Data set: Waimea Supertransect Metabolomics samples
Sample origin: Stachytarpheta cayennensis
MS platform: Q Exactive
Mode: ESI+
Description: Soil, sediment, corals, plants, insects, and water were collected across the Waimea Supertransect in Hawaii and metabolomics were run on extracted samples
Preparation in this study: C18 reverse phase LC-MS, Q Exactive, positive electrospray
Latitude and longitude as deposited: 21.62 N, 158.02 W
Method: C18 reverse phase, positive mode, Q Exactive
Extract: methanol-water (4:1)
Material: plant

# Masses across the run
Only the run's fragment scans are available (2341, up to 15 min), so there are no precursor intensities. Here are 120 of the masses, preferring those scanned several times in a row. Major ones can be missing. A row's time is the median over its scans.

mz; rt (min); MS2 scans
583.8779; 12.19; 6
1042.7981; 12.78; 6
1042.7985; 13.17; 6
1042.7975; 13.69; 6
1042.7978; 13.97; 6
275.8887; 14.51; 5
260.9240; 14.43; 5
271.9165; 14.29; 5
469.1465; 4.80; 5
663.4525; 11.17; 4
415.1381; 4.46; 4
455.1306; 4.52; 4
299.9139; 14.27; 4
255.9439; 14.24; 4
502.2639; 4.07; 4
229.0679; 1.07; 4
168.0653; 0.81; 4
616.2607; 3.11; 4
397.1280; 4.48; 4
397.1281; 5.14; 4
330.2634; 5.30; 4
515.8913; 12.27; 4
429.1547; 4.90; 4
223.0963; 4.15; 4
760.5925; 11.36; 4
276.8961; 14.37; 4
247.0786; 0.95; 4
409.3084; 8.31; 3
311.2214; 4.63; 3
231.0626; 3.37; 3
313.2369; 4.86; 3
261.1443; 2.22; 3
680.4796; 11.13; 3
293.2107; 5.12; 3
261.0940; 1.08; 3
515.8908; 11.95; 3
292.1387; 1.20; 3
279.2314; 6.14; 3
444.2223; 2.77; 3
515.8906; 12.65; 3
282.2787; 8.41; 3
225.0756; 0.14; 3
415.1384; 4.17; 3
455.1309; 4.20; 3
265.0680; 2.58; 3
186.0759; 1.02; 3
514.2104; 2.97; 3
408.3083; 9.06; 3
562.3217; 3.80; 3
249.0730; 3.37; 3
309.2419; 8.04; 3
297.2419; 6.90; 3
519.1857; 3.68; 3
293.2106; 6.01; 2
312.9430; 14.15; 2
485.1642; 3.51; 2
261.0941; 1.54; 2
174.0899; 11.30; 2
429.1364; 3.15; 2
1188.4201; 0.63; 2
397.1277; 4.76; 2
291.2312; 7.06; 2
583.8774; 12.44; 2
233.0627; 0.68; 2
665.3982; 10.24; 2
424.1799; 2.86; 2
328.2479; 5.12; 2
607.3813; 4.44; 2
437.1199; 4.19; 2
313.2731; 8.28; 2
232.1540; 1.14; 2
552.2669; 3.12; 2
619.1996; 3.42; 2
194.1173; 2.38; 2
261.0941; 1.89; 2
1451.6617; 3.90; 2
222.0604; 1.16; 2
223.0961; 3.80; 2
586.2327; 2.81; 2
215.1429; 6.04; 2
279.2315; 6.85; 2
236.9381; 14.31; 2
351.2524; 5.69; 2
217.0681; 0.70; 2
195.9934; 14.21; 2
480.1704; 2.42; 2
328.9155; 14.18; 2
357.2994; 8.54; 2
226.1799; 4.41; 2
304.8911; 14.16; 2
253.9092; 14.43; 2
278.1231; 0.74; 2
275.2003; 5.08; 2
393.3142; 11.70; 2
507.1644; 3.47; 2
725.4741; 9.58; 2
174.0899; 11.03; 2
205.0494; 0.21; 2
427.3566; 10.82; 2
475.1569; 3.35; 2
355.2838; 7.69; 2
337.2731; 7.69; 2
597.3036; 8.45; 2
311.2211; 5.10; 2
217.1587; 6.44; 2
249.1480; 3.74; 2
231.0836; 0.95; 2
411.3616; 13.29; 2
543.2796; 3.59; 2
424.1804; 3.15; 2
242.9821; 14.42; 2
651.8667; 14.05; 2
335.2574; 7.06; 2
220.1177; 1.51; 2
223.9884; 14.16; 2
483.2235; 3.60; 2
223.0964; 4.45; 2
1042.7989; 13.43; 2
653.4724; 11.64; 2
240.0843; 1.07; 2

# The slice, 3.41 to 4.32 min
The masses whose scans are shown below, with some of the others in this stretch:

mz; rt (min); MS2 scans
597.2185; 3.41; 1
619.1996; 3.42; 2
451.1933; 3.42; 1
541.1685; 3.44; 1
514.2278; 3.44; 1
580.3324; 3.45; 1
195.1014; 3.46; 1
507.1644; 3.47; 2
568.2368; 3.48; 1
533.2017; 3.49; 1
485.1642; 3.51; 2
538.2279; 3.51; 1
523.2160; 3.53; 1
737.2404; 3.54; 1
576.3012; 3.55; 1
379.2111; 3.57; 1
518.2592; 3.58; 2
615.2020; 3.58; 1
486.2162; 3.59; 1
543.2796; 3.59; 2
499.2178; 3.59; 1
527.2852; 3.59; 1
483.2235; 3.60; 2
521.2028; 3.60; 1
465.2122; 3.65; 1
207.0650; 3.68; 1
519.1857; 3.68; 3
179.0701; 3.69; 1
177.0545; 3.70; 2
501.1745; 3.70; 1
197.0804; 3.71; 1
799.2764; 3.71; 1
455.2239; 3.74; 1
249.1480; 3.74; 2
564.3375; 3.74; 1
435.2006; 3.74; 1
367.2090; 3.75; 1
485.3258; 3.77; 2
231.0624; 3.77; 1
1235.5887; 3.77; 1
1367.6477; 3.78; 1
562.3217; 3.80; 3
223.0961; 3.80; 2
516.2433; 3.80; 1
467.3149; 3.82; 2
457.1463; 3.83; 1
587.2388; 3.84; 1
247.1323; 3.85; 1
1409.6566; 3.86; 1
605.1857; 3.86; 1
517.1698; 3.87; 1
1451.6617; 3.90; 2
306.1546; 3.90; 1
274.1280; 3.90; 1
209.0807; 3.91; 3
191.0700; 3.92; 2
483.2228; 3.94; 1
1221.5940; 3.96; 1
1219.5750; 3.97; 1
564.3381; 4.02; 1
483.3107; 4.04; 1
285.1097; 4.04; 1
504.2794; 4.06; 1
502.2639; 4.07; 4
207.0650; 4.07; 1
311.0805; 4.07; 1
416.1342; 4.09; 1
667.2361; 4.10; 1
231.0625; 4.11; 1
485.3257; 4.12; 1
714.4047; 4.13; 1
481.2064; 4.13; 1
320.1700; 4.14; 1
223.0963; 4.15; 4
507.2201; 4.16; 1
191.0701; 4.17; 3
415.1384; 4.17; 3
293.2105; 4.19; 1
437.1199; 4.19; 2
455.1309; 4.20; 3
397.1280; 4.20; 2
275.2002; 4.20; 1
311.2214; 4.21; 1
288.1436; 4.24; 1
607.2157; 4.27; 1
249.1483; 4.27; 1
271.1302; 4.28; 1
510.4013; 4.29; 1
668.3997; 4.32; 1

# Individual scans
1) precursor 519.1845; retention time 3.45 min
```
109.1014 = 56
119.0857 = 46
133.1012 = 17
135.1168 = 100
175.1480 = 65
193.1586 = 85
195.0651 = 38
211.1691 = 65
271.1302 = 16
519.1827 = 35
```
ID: C24H32NaO11+; most likely C24H32O11 as [M+Na]+. No structure assigned. A better scan would help confirm this.
Peak formulas, by exact mass: 109.1014 C8H13+; 119.0857 C9H11+; 133.1012 C10H13+; 135.1168 C10H15+; 175.1480 C13H19+; 193.1586 C13H21O+; 195.0651 C10H11O4+; 211.1691 C13H23O2+; 271.1302 C15H20NaO3+; 519.1827 C24H32NaO11+ (precursor)

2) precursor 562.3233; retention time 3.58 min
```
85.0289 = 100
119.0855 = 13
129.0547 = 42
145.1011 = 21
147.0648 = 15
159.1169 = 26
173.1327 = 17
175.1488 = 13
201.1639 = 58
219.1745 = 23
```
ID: C27H48NO11+; most likely C27H44O11 as [M+NH4]+. No structure assigned.
Peak formulas, by exact mass: 85.0289 C4H5O2+; 119.0855 C9H11+; 129.0547 C6H9O3+; 145.1011 C11H13+; 147.0648 C6H11O4+; 159.1169 C12H15+; 173.1327 C13H17+; 175.1488 C13H19+; 201.1639 C15H21+; 219.1745 C15H23O+

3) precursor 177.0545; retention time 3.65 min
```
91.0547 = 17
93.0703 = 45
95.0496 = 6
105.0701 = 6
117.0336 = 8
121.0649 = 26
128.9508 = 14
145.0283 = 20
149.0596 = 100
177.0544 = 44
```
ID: Ion formula C10H9O3+; adduct and structure open. Likely class: Benzofurans.
Peak formulas, by exact mass: 91.0547 C7H7+; 93.0703 C7H9+; 95.0496 C6H7O+; 105.0701 C8H9+; 117.0336 C8H5O+; 121.0649 C8H9O+; 145.0283 C9H5O2+; 149.0596 C9H9O2+; 177.0544 C10H9O3+ (precursor)

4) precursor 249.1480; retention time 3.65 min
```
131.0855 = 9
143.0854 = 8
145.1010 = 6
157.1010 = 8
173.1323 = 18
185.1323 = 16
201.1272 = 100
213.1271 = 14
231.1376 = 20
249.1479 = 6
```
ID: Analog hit: 4-hydroxy-6-(hydroxymethyl)-10-methyl-3-methylidene-3a,4,5,8,9,11a-hexahydrocyclodeca[b]furan-2-one | C=C1C(=O)OC2C=C(C)CCC=C(CO)CC(O)C12 | [M+H-H2O]+ | delta +2.0157 | +H2. Ion formula C15H21O3+. The scaffold is a hypothesis.
Peak formulas, by exact mass: 131.0855 C10H11+; 143.0854 C11H11+; 145.1010 C11H13+; 157.1010 C12H13+; 173.1323 C13H17+; 185.1323 C14H17+; 201.1272 C14H17O+; 213.1271 C15H17O+; 231.1376 C15H19O2+; 249.1479 C15H21O3+ (precursor)

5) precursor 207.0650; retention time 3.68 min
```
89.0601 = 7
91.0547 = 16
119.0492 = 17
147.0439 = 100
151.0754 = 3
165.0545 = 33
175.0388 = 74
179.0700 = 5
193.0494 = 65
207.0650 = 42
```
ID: Ion formula C11H11O4+; adduct and structure open.
Peak formulas, by exact mass: 91.0547 C7H7+; 119.0492 C8H7O+; 147.0439 C9H7O2+; 165.0545 C9H9O3+; 175.0388 C10H7O3+; 179.0700 C10H11O3+; 193.0494 C10H9O4+; 207.0650 C11H11O4+ (precursor)

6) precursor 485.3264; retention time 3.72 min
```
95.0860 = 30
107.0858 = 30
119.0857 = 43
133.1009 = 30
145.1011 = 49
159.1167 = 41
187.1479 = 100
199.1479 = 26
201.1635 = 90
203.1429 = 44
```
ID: C30H45O5+; most likely C30H44O5 as [M+H]+. No structure assigned. Likely class: Prenol lipids.
Peak formulas, by exact mass: 95.0860 C7H11+; 107.0858 C8H11+; 119.0857 C9H11+; 133.1009 C10H13+; 145.1011 C11H13+; 159.1167 C12H15+; 187.1479 C14H19+; 199.1479 C15H19+; 201.1635 C15H21+; 203.1429 C14H19O+

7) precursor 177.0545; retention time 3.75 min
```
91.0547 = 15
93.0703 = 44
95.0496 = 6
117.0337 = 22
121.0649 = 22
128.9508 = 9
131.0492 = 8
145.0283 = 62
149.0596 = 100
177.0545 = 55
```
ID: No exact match. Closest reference: Caffeic acid, O=C(O)C=Cc1ccc(O)c(O)c1 ([M+H-H2O]+ 163.0390), shifted by +14.0157 (+CH2). Ion formula C10H9O3+. Suggests one more CH2 (methylated form or homolog). The scaffold is a hypothesis.
Peak formulas, by exact mass: 93.0703 C7H9+; 95.0496 C6H7O+; 117.0337 C8H5O+; 121.0649 C8H9O+; 131.0492 C9H7O+; 145.0283 C9H5O2+; 149.0596 C9H9O2+; 177.0545 C10H9O3+ (precursor)

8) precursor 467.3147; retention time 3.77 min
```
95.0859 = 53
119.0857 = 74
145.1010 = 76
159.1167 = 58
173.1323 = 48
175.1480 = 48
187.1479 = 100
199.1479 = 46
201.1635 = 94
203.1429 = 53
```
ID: Comes out with scan 6, and the two masses fit one molecule, C30H44O5, as [M+H]+ there and [M+H-H2O]+ here. The ion is then C30H43O4+.
Peak formulas, by exact mass: 119.0857 C9H11+; 145.1010 C11H13+; 159.1167 C12H15+; 173.1323 C13H17+; 175.1480 C13H19+; 187.1479 C14H19+; 199.1479 C15H19+; 201.1635 C15H21+; 203.1429 C14H19O+

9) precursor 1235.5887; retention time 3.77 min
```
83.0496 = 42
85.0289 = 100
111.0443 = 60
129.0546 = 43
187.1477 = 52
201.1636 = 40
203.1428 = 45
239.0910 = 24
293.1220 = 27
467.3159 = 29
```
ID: Low-mass fragments fit 129.0546 C6H9O3+, 111.0443 C6H7O2+, 85.0289 C4H5O2+, 83.0496 C5H7O+.

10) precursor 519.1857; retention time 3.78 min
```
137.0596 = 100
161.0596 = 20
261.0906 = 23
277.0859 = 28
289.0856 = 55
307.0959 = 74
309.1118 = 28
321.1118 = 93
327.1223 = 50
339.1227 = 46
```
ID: Ion formula C26H31O11+; adduct and structure open.
Peak formulas, by exact mass: 137.0596 C8H9O2+; 161.0596 C10H9O2+; 261.0906 C18H13O2+; 277.0859 C18H13O3+; 307.0959 C19H15O4+; 309.1118 C19H17O4+; 321.1118 C20H17O4+; 327.1223 C19H19O5+; 339.1227 C20H19O5+

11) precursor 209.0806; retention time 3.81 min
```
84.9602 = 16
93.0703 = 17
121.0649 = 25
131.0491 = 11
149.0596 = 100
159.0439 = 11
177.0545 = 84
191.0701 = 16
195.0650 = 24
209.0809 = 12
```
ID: Ion formula C11H13O4+; adduct and structure open.
Peak formulas, by exact mass: 93.0703 C7H9+; 121.0649 C8H9O+; 131.0491 C9H7O+; 149.0596 C9H9O2+; 159.0439 C10H7O2+; 177.0545 C10H9O3+; 191.0701 C11H11O3+; 195.0650 C10H11O4+; 209.0809 C11H13O4+ (precursor)

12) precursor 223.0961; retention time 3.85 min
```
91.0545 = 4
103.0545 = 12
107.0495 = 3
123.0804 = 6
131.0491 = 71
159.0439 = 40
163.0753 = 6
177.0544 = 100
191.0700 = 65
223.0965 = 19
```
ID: Ion formula C12H15O4+; adduct and structure open.
Peak formulas, by exact mass: 91.0545 C7H7+; 103.0545 C8H7+; 123.0804 C8H11O+; 131.0491 C9H7O+; 159.0439 C10H7O2+; 163.0753 C10H11O2+; 177.0544 C10H9O3+; 191.0700 C11H11O3+; 223.0965 C12H15O4+ (precursor)

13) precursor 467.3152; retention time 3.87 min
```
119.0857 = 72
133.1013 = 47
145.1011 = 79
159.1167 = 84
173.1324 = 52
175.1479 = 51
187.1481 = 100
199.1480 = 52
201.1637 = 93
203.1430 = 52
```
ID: Appears at about the same time as scan 6, and together they fit one molecule, C30H44O5, as [M+H]+ there and [M+H-H2O]+ here. That would make the ion C30H43O4+.
Peak formulas, by exact mass: 119.0857 C9H11+; 133.1013 C10H13+; 145.1011 C11H13+; 159.1167 C12H15+; 173.1324 C13H17+; 175.1479 C13H19+; 187.1481 C14H19+; 199.1480 C15H19+; 201.1637 C15H21+; 203.1430 C14H19O+

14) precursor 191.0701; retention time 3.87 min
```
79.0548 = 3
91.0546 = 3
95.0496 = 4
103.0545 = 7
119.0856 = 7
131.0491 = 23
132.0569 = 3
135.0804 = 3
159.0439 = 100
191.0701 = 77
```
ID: Ion formula C11H11O3+; adduct and structure open.
Peak formulas, by exact mass: 95.0496 C6H7O+; 103.0545 C8H7+; 119.0856 C9H11+; 131.0491 C9H7O+; 159.0439 C10H7O2+; 191.0701 C11H11O3+ (precursor)

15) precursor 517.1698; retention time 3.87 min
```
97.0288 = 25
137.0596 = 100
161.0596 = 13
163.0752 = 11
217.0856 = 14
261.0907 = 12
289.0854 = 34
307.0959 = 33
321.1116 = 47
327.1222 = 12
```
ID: Ion formula C26H29O11+; adduct and structure open.
Peak formulas, by exact mass: 97.0288 C5H5O2+; 137.0596 C8H9O2+; 161.0596 C10H9O2+; 163.0752 C10H11O2+; 217.0856 C13H13O3+; 261.0907 C18H13O2+; 289.0854 C19H13O3+; 307.0959 C19H15O4+; 321.1116 C20H17O4+; 327.1222 C19H19O5+

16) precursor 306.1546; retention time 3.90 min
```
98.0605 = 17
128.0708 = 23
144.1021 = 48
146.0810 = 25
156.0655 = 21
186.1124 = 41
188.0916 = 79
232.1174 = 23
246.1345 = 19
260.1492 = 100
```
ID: C13H24NO7+; most likely C13H23NO7 as [M+H]+. No structure assigned. Likely class: Carboxylic acids and derivatives.
Peak formulas, by exact mass: 98.0605 C5H8NO+; 128.0708 C6H10NO2+; 144.1021 C7H14NO2+; 146.0810 C6H12NO3+; 156.0655 C7H10NO3+; 186.1124 C9H16NO3+; 188.0916 C8H14NO4+; 232.1174 C10H18NO5+; 246.1345 C11H20NO5+; 260.1492 C12H22NO5+

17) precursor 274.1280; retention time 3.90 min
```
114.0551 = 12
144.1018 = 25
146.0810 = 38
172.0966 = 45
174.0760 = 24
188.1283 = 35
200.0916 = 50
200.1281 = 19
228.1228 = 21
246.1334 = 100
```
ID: Ion formula C12H20NO6+; adduct and structure open.
Peak formulas, by exact mass: 114.0551 C5H8NO2+; 144.1018 C7H14NO2+; 146.0810 C6H12NO3+; 172.0966 C8H14NO3+; 174.0760 C7H12NO4+; 188.1283 C9H18NO3+; 200.0916 C9H14NO4+; 200.1281 C10H18NO3+; 228.1228 C11H18NO4+; 246.1334 C11H20NO5+

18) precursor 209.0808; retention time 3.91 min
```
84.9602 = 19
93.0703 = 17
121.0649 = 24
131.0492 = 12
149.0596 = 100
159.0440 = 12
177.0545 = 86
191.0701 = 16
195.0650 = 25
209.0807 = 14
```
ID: Ion formula C11H13O4+; adduct and structure open.
Peak formulas, by exact mass: 93.0703 C7H9+; 121.0649 C8H9O+; 131.0492 C9H7O+; 149.0596 C9H9O2+; 159.0440 C10H7O2+; 177.0545 C10H9O3+; 191.0701 C11H11O3+; 195.0650 C10H11O4+; 209.0807 C11H13O4+ (precursor)

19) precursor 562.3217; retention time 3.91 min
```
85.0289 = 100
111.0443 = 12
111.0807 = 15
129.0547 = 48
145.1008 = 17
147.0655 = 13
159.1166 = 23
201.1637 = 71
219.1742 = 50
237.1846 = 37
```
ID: C27H48NO11+; most likely C27H44O11 as [M+NH4]+. No structure assigned.
Peak formulas, by exact mass: 85.0289 C4H5O2+; 111.0443 C6H7O2+; 111.0807 C7H11O+; 129.0547 C6H9O3+; 145.1008 C11H13+; 147.0655 C6H11O4+; 159.1166 C12H15+; 201.1637 C15H21+; 219.1742 C15H23O+; 237.1846 C15H25O2+

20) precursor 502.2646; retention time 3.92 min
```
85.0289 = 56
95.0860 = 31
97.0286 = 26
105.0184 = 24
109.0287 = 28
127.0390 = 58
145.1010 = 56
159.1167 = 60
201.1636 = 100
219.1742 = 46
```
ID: C24H40NO10+; most likely C24H36O10 as [M+NH4]+. No structure assigned. Likely class: Prenol lipids.
Peak formulas, by exact mass: 85.0289 C4H5O2+; 95.0860 C7H11+; 97.0286 C5H5O2+; 105.0184 C3H5O4+; 109.0287 C6H5O2+; 127.0390 C6H7O3+; 145.1010 C11H13+; 159.1167 C12H15+; 201.1636 C15H21+; 219.1742 C15H23O+

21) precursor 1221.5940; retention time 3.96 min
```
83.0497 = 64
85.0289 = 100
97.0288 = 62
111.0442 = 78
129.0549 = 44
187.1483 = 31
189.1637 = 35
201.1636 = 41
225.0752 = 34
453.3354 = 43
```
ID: Low-mass fragments fit 129.0549 C6H9O3+, 111.0442 C6H7O2+, 97.0288 C5H5O2+, 85.0289 C4H5O2+, 83.0497 C5H7O+.

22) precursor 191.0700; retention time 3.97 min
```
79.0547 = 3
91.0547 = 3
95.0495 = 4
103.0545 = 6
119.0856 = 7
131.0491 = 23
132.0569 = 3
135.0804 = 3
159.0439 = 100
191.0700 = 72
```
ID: Ion formula C11H11O3+; adduct and structure open.
Peak formulas, by exact mass: 95.0495 C6H7O+; 103.0545 C8H7+; 119.0856 C9H11+; 131.0491 C9H7O+; 159.0439 C10H7O2+; 191.0700 C11H11O3+ (precursor)

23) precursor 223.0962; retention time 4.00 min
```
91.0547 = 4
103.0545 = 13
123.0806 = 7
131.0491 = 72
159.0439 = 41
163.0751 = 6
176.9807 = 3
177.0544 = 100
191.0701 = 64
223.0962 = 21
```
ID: Ion formula C12H15O4+; adduct and structure open.
Peak formulas, by exact mass: 103.0545 C8H7+; 123.0806 C8H11O+; 131.0491 C9H7O+; 159.0439 C10H7O2+; 163.0751 C10H11O2+; 177.0544 C10H9O3+; 191.0701 C11H11O3+; 223.0962 C12H15O4+ (precursor)

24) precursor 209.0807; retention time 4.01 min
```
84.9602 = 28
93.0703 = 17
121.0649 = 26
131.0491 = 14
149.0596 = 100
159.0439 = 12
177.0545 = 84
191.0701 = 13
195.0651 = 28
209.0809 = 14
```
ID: Ion formula C11H13O4+; adduct and structure open.
Peak formulas, by exact mass: 93.0703 C7H9+; 121.0649 C8H9O+; 131.0491 C9H7O+; 149.0596 C9H9O2+; 159.0439 C10H7O2+; 177.0545 C10H9O3+; 191.0701 C11H11O3+; 195.0651 C10H11O4+; 209.0809 C11H13O4+ (precursor)

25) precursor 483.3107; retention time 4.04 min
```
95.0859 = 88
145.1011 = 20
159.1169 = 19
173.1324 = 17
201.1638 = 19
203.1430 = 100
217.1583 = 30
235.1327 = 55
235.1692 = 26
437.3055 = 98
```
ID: Best ion formula, uncertain: C30H43O5+.
Peak formulas, by exact mass: 95.0859 C7H11+; 145.1011 C11H13+; 159.1169 C12H15+; 173.1324 C13H17+; 201.1638 C15H21+; 203.1430 C14H19O+; 217.1583 C15H21O+; 235.1327 C14H19O3+; 235.1692 C15H23O2+; 437.3055 C29H41O3+

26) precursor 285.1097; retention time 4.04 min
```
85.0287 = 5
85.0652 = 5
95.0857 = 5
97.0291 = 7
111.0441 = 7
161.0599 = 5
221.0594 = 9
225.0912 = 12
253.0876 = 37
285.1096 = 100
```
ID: Low-mass fragments fit 111.0441 C6H7O2+, 95.0857 C7H11+, 85.0652 C5H9O+, 85.0287 C4H5O2+.

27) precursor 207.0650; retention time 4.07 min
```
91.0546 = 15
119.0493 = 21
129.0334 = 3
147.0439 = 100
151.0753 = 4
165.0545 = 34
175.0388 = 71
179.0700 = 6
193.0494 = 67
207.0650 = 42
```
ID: Ion formula C11H11O4+; adduct and structure open.
Peak formulas, by exact mass: 91.0546 C7H7+; 119.0493 C8H7O+; 147.0439 C9H7O2+; 151.0753 C9H11O2+; 165.0545 C9H9O3+; 175.0388 C10H7O3+; 179.0700 C10H11O3+; 193.0494 C10H9O4+; 207.0650 C11H11O4+ (precursor)

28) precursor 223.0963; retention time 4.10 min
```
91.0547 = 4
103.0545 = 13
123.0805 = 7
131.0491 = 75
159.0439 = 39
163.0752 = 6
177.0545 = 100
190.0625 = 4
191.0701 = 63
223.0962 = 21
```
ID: Ion formula C12H15O4+; adduct and structure open.
Peak formulas, by exact mass: 91.0547 C7H7+; 103.0545 C8H7+; 123.0805 C8H11O+; 131.0491 C9H7O+; 159.0439 C10H7O2+; 163.0752 C10H11O2+; 177.0545 C10H9O3+; 191.0701 C11H11O3+; 223.0962 C12H15O4+ (precursor)

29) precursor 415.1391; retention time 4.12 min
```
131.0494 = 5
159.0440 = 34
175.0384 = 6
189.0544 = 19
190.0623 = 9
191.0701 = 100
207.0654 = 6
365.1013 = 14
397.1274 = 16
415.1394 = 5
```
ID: Ion formula C22H23O8+; adduct and structure open.
Peak formulas, by exact mass: 131.0494 C9H7O+; 159.0440 C10H7O2+; 175.0384 C10H7O3+; 189.0544 C11H9O3+; 191.0701 C11H11O3+; 207.0654 C11H11O4+; 365.1013 C21H17O6+; 397.1274 C22H21O7+; 415.1394 C22H23O8+ (precursor)

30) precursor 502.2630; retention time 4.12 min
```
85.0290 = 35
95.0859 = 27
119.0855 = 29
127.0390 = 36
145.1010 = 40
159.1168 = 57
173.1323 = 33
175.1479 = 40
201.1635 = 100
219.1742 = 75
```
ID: C24H40NO10+; most likely C24H36O10 as [M+NH4]+. No structure assigned. Likely class: Prenol lipids.
Peak formulas, by exact mass: 85.0290 C4H5O2+; 95.0859 C7H11+; 119.0855 C9H11+; 127.0390 C6H7O3+; 145.1010 C11H13+; 159.1168 C12H15+; 173.1323 C13H17+; 175.1479 C13H19+; 201.1635 C15H21+; 219.1742 C15H23O+

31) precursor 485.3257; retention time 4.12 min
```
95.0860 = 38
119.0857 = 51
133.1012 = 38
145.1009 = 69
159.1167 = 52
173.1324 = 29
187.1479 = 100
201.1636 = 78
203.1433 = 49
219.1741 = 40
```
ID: Ion formula C30H45O5+; adduct and structure open.
Peak formulas, by exact mass: 95.0860 C7H11+; 119.0857 C9H11+; 133.1012 C10H13+; 145.1009 C11H13+; 159.1167 C12H15+; 173.1324 C13H17+; 187.1479 C14H19+; 201.1636 C15H21+; 203.1433 C14H19O+; 219.1741 C15H23O+

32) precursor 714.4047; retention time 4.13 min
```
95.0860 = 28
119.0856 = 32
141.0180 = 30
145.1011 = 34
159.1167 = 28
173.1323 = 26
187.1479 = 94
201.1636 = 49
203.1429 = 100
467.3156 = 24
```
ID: C36H60NO13+; most likely C36H56O13 as [M+NH4]+. No structure assigned.
Peak formulas, by exact mass: 95.0860 C7H11+; 119.0856 C9H11+; 141.0180 C6H5O4+; 145.1011 C11H13+; 159.1167 C12H15+; 173.1323 C13H17+; 187.1479 C14H19+; 201.1636 C15H21+; 203.1429 C14H19O+

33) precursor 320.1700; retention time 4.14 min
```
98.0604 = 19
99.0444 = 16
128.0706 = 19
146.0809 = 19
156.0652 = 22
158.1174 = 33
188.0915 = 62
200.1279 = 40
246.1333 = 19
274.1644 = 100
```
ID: C14H26NO7+; most likely C14H25NO7 as [M+H]+. No structure assigned.
Peak formulas, by exact mass: 98.0604 C5H8NO+; 99.0444 C5H7O2+; 128.0706 C6H10NO2+; 146.0809 C6H12NO3+; 156.0652 C7H10NO3+; 158.1174 C8H16NO2+; 188.0915 C8H14NO4+; 200.1279 C10H18NO3+; 246.1333 C11H20NO5+; 274.1644 C13H24NO5+

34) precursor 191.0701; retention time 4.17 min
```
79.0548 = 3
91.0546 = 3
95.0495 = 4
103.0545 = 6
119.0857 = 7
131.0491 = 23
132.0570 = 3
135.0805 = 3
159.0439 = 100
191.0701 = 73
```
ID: Level 3: related to the [M+H-H2O]+ ion of Sinapyl alcohol, COc1cc(C=CCO)cc(OC)c1O, with -H2 (-2.0157 Da). That gives C11H11O3+. Treat the relationship as a lead only.
Peak formulas, by exact mass: 79.0548 C6H7+; 91.0546 C7H7+; 95.0495 C6H7O+; 103.0545 C8H7+; 119.0857 C9H11+; 131.0491 C9H7O+; 135.0805 C9H11O+; 159.0439 C10H7O2+; 191.0701 C11H11O3+ (precursor)

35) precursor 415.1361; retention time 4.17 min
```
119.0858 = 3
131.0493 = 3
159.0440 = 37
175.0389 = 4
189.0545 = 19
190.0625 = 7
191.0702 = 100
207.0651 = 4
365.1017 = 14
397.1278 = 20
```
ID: Ion formula C22H23O8+; adduct and structure open.
Peak formulas, by exact mass: 159.0440 C10H7O2+; 175.0389 C10H7O3+; 189.0545 C11H9O3+; 191.0702 C11H11O3+; 207.0651 C11H11O4+; 365.1017 C21H17O6+; 397.1278 C22H21O7+

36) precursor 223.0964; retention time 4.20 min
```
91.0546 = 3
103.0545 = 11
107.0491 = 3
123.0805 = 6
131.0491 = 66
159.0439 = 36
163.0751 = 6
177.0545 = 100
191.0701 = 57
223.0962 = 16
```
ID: C12H15O4+; most likely C12H14O4 as [M+H]+. No structure assigned.
Chance of each structure for C12H14O4 [M+H]+: dimethyl 2-benzylpropanedioate, COC(=O)C(Cc1ccccc1)C(=O)OC (0.06); dimethyl 3,3a,6,6a-tetrahydropentalene-1,4-dicarboxylate, COC(=O)C1=CCC2C(C(=O)OC)=CCC12 (0.04); something else (0.90)
Peak formulas, by exact mass: 103.0545 C8H7+; 123.0805 C8H11O+; 131.0491 C9H7O+; 159.0439 C10H7O2+; 163.0751 C10H11O2+; 177.0545 C10H9O3+; 191.0701 C11H11O3+; 223.0962 C12H15O4+ (precursor)

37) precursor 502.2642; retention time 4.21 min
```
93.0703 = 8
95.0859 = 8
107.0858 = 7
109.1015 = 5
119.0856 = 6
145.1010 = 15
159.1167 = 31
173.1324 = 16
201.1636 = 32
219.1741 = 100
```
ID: C24H40NO10+; most likely C24H36O10 as [M+NH4]+. No structure assigned. Likely class: Prenol lipids.
Peak formulas, by exact mass: 93.0703 C7H9+; 95.0859 C7H11+; 107.0858 C8H11+; 109.1015 C8H13+; 119.0856 C9H11+; 145.1010 C11H13+; 159.1167 C12H15+; 173.1324 C13H17+; 201.1636 C15H21+; 219.1741 C15H23O+

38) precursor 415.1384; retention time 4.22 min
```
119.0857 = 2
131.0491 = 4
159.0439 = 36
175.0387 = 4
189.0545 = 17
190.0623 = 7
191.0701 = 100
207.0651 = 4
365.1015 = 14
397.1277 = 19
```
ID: Ion formula C22H23O8+; adduct and structure open.
Peak formulas, by exact mass: 131.0491 C9H7O+; 159.0439 C10H7O2+; 175.0387 C10H7O3+; 189.0545 C11H9O3+; 191.0701 C11H11O3+; 365.1015 C21H17O6+; 397.1277 C22H21O7+

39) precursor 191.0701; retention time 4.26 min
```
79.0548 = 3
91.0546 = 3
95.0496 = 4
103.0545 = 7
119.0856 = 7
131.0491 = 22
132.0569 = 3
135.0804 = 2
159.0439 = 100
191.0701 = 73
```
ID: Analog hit: Sinapyl alcohol | COc1cc(C=CCO)cc(OC)c1O | [M+H-H2O]+ | delta -2.0157 | -H2. That gives C11H11O3+. The scaffold is a hypothesis.
Peak formulas, by exact mass: 79.0548 C6H7+; 91.0546 C7H7+; 95.0496 C6H7O+; 103.0545 C8H7+; 119.0856 C9H11+; 131.0491 C9H7O+; 135.0804 C9H11O+; 159.0439 C10H7O2+; 191.0701 C11H11O3+ (precursor)

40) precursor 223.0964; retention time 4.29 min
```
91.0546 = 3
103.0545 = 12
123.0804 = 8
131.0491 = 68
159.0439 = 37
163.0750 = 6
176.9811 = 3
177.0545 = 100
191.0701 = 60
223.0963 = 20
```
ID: C12H15O4+; most likely C12H14O4 as [M+H]+. No structure assigned.
Chance of each structure for C12H14O4 [M+H]+: dimethyl 2-benzylpropanedioate, COC(=O)C(Cc1ccccc1)C(=O)OC (0.06); dimethyl 3,3a,6,6a-tetrahydropentalene-1,4-dicarboxylate, COC(=O)C1=CCC2C(C(=O)OC)=CCC12 (0.04); something else (0.90)
Peak formulas, by exact mass: 103.0545 C8H7+; 123.0804 C8H11O+; 131.0491 C9H7O+; 159.0439 C10H7O2+; 163.0750 C10H11O2+; 177.0545 C10H9O3+; 191.0701 C11H11O3+; 223.0963 C12H15O4+ (precursor)

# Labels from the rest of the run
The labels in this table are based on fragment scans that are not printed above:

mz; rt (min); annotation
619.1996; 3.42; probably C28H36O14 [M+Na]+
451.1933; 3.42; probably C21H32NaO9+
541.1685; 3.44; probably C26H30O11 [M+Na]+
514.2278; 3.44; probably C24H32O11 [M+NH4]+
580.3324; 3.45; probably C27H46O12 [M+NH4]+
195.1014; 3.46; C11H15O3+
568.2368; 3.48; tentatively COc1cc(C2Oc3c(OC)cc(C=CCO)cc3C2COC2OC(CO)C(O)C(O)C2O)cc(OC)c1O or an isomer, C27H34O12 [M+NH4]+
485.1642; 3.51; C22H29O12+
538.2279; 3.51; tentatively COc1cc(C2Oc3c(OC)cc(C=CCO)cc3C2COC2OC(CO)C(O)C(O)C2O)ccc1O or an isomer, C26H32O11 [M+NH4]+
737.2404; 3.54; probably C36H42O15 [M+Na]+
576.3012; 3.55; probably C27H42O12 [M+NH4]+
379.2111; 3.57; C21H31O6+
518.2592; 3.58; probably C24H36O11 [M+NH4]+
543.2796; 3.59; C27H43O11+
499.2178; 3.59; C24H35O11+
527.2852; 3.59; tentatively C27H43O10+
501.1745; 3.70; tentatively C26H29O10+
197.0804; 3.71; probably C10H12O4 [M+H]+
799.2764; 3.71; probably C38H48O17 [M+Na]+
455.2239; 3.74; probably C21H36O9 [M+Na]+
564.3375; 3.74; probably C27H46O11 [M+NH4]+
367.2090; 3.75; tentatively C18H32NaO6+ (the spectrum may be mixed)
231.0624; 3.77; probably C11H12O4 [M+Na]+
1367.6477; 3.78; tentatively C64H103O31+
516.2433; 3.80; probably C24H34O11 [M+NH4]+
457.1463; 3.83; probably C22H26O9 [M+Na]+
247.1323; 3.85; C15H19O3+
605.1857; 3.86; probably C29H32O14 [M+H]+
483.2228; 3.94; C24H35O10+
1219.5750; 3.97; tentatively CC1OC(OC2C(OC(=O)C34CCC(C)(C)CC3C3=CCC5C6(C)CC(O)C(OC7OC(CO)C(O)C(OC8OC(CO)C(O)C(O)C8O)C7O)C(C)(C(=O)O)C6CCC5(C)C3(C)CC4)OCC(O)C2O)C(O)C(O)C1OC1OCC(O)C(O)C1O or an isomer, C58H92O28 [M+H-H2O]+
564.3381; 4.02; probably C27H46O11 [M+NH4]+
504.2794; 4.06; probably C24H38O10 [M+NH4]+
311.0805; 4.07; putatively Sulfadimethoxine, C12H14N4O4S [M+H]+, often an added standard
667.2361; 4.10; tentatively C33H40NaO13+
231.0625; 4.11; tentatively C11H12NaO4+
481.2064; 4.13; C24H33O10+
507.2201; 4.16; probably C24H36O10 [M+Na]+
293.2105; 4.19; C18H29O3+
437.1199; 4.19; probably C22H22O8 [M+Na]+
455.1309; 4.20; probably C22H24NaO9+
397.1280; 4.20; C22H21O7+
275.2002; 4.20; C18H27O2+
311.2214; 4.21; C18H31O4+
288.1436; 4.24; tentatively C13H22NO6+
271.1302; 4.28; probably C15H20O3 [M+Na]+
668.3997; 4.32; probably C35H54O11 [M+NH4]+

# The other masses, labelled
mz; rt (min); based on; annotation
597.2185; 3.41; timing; probably [M+H]+ of the molecule that gives 619.1996 (C28H36O14)
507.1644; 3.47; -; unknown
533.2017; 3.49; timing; probably [M+H-H2O]+ of the molecule that gives 568.2368 (C27H34O12)
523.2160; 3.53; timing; probably [M+Na]+ of the molecule that gives 518.2592 (C24H36O11)
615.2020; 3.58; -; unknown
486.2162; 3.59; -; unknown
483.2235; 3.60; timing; probably [M+H-H2O]+ of the molecule that gives 518.2592 (C24H36O11)
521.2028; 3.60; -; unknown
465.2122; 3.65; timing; probably [M+H-2H2O]+ of the molecule that gives 518.2592 (C24H36O11)
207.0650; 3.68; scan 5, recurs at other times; C11H11O4+ (perhaps background, or a peak's tail)
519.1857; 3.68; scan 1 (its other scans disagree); probably C24H32O11 [M+Na]+
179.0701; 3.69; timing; probably [M+H-H2O]+ of the molecule that gives 197.0804 (C10H12O4)
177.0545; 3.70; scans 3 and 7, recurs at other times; C10H9O3+ (perhaps background, or a peak's tail)
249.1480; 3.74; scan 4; C15H21O3+
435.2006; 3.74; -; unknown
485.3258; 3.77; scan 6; probably C30H44O5 [M+H]+
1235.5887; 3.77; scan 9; unknown
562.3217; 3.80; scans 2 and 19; probably C27H44O11 [M+NH4]+
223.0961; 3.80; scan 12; C12H15O4+
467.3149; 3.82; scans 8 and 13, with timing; probably [M+H-H2O]+ of the molecule that gives 485.3258 (C30H44O5)
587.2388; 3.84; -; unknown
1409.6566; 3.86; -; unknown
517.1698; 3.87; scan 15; C26H29O11+
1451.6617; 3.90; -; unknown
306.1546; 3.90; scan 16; probably C13H23NO7 [M+H]+
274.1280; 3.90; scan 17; C12H20NO6+
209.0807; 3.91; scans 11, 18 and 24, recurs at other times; C11H13O4+ (perhaps background, or a peak's tail)
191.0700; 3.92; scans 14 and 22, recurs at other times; C11H11O3+ (perhaps background, or a peak's tail)
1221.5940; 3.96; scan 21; unknown
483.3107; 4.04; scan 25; tentatively C30H43O5+
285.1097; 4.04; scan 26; unknown
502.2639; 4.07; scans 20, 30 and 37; probably C24H36O10 [M+NH4]+
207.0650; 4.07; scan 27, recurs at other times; C11H11O4+ (perhaps background, or a peak's tail)
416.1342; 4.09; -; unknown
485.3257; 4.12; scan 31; C30H45O5+
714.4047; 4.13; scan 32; probably C36H56O13 [M+NH4]+
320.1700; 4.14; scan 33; probably C14H25NO7 [M+H]+
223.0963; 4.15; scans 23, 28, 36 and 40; probably C12H14O4 [M+H]+
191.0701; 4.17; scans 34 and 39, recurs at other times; C11H11O3+ (perhaps background, or a peak's tail)
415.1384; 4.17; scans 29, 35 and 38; C22H23O8+
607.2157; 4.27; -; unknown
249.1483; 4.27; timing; probably [M+H]+ of the molecule that gives 271.1302 (C15H20O3)
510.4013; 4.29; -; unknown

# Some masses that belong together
- At 3.42 min, 2 masses probably come from one molecule, C28H36O14: 619.1996 [M+Na]+ and 597.2185 [M+H]+.
- At 3.48 min, 2 masses probably come from one molecule, tentatively COc1cc(C2Oc3c(OC)cc(C=CCO)cc3C2COC2OC(CO)C(O)C(O)C2O)cc(OC)c1O or an isomer (C27H34O12): 568.2368 [M+NH4]+ and 533.2017 [M+H-H2O]+.
- At 3.58 min, 4 masses probably come from one molecule, C24H36O11: 518.2592 [M+NH4]+, 523.2160 [M+Na]+, 483.2235 [M+H-H2O]+ and 465.2122 [M+H-2H2O]+.
- At 3.71 min, 2 masses probably come from one molecule, C10H12O4: 197.0804 [M+H]+ and 179.0701 [M+H-H2O]+.
- At 3.77 min, 2 masses probably come from one molecule, C30H44O5: 485.3258 [M+H]+ and 467.3149 [M+H-H2O]+.
- At 4.28 min, 2 masses probably come from one molecule, C15H20O3: 271.1302 [M+Na]+ and 249.1483 [M+H]+.